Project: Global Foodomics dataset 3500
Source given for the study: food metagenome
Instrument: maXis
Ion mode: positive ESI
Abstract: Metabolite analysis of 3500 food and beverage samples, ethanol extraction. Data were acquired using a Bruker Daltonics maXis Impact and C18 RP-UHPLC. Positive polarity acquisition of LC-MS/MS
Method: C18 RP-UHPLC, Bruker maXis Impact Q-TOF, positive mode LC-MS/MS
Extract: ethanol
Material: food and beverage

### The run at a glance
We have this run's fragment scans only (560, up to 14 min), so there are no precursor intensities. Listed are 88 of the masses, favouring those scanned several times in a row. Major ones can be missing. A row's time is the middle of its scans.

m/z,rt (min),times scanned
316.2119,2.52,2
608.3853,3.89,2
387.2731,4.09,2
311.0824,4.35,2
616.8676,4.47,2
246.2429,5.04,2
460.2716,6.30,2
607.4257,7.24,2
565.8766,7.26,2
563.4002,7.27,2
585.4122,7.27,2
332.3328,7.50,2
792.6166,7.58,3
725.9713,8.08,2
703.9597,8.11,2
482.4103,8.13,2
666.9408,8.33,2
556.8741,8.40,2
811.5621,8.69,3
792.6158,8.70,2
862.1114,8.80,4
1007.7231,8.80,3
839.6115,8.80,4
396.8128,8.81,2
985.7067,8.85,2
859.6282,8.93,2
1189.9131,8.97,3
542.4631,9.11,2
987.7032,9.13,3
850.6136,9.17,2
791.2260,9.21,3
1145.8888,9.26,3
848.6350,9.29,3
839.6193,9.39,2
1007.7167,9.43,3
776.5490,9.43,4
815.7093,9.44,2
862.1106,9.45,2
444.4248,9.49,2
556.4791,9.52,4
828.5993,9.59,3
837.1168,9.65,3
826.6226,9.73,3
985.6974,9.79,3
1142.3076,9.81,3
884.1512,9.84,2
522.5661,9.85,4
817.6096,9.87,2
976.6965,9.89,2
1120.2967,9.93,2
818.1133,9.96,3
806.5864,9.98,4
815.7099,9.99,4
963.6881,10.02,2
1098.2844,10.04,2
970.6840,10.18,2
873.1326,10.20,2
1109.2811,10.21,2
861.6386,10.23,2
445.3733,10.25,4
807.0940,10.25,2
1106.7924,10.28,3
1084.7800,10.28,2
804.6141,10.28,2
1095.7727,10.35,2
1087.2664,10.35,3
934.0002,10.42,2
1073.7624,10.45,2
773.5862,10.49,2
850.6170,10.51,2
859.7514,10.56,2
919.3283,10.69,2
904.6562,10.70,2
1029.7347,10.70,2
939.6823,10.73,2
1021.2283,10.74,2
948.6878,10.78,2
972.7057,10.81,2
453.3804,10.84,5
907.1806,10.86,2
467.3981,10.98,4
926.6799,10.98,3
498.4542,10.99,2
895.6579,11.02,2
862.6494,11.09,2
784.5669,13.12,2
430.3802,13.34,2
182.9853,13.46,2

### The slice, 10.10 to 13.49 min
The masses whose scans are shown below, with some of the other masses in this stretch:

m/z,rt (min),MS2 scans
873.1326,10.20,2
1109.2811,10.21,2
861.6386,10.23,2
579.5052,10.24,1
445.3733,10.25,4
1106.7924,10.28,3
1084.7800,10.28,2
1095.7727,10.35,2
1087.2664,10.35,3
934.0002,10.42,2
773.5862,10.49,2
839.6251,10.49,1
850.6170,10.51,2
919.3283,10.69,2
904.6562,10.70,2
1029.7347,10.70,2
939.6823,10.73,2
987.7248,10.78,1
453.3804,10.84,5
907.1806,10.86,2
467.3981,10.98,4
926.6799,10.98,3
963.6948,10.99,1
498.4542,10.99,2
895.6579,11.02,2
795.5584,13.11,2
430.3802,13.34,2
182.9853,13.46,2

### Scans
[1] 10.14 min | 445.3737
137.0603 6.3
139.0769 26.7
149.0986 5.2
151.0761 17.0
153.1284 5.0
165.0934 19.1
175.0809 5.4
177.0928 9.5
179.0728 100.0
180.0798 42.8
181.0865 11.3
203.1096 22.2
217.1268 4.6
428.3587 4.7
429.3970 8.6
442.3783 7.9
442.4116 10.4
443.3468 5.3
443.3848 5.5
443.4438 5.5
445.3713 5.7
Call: Small ions: 153.1284 C10H17O+, 139.0769 C8H11O2+.

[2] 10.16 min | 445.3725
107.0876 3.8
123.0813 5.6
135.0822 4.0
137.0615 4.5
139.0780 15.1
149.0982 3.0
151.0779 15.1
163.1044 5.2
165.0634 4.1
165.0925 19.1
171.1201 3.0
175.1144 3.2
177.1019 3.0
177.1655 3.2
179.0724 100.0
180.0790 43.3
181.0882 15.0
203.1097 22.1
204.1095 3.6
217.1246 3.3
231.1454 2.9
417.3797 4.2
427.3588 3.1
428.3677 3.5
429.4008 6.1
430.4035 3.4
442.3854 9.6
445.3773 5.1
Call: Small ions: 165.0925 C10H13O2+, 123.0813 C8H11O+.

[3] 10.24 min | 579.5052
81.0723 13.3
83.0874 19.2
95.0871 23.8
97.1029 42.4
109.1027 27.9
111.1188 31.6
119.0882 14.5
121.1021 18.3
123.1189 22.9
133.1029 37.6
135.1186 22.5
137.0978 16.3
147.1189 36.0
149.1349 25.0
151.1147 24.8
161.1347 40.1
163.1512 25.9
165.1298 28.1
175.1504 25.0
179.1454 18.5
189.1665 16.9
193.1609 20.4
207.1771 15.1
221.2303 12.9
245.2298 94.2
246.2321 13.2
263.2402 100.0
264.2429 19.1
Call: Small ions: 121.1021 C9H13+.

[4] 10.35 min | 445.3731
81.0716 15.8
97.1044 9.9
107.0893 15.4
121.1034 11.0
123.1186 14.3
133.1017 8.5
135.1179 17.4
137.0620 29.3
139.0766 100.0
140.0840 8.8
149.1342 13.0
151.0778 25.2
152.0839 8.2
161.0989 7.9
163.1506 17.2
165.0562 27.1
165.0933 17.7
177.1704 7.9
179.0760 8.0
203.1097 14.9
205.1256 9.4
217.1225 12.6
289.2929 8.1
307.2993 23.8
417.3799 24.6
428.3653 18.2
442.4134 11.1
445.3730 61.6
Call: Candidate ion formulas, none certain: C26H53O3S+, score 0.13. Mass differences fit CO to 417.3799. Small ions: 139.0766 C8H11O2+, 135.1179 C10H15+.

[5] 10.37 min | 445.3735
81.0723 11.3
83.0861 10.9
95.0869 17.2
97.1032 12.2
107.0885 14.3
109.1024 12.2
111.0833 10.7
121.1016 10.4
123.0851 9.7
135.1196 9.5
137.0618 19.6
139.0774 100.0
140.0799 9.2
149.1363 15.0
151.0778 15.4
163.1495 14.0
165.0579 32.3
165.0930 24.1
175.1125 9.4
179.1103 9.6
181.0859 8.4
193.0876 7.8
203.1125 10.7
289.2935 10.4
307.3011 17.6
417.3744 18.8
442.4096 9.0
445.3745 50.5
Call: Small ions: 163.1495 C12H19+, 121.1016 C9H13+, 109.1024 C8H13+, 95.0869 C7H11+, 83.0861 C6H11+.

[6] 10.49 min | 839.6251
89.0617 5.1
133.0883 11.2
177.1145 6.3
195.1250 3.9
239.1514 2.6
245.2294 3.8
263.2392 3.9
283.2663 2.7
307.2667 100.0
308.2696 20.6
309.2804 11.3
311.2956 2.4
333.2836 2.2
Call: Best ion formula, uncertain: C47H88N2O8P+. Another ion of the same compound would help confirm this. Much of the strong signal is not assigned to this ion.

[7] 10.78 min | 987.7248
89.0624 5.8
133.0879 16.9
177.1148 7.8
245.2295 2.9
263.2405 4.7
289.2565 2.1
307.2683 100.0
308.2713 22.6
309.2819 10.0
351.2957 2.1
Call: Best ion formula, uncertain: C55H104O12P+. Much of the strong signal is not assigned to this ion.

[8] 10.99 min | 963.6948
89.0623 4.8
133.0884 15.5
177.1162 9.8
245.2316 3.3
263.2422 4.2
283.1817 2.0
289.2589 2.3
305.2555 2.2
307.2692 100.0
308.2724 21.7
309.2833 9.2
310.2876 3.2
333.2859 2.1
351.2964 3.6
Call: Best ion formula, uncertain: C54H95N2O12+. Much of the strong signal is not assigned to this ion.

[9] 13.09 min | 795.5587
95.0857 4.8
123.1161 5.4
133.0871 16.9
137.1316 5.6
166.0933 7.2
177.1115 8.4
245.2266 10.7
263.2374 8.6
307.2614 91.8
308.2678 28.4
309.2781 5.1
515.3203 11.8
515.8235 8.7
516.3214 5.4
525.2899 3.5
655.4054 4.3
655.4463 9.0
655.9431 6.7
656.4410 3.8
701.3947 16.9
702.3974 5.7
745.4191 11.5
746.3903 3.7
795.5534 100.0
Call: Small ions: 95.0857 C7H11+.

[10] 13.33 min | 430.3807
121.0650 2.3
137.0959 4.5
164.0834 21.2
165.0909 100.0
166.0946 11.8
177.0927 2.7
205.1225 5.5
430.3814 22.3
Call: Candidate ion formulas, none certain: C27H48N3O+, score 0.17; C25H53NO2P+, score 0.11.

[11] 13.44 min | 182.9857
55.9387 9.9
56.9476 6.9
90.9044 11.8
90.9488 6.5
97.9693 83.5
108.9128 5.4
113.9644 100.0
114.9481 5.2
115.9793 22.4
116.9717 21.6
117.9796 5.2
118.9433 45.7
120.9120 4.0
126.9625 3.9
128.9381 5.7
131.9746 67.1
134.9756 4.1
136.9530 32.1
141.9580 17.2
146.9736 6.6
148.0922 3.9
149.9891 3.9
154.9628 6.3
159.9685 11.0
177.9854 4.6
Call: Likely inorganic or metal-containing ion.

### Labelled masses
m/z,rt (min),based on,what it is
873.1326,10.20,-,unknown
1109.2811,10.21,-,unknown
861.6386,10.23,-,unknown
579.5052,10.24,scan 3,unknown
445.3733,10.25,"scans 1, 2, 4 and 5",unknown
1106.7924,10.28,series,"likely a PEG-type polymer or detergent, one of a series with steps of C2H4O"
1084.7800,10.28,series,"likely a PEG-type polymer or detergent, one of a series with steps of C2H4O"
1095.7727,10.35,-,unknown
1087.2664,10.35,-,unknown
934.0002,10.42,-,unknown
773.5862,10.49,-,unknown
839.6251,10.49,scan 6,tentatively C47H88N2O8P+ (the spectrum may be mixed)
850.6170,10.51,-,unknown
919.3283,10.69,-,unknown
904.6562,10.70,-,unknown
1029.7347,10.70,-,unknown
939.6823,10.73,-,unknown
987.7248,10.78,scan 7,tentatively C55H104O12P+ (the spectrum may be mixed)
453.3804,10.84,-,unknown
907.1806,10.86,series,"likely a PEG-type polymer or detergent, one of a series with steps of C2H4O"
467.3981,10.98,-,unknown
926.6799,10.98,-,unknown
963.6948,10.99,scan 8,tentatively C54H95N2O12+ (the spectrum may be mixed)
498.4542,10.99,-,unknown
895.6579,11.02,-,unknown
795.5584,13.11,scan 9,unknown
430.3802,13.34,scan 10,unknown
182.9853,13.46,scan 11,probably an inorganic or metal-containing ion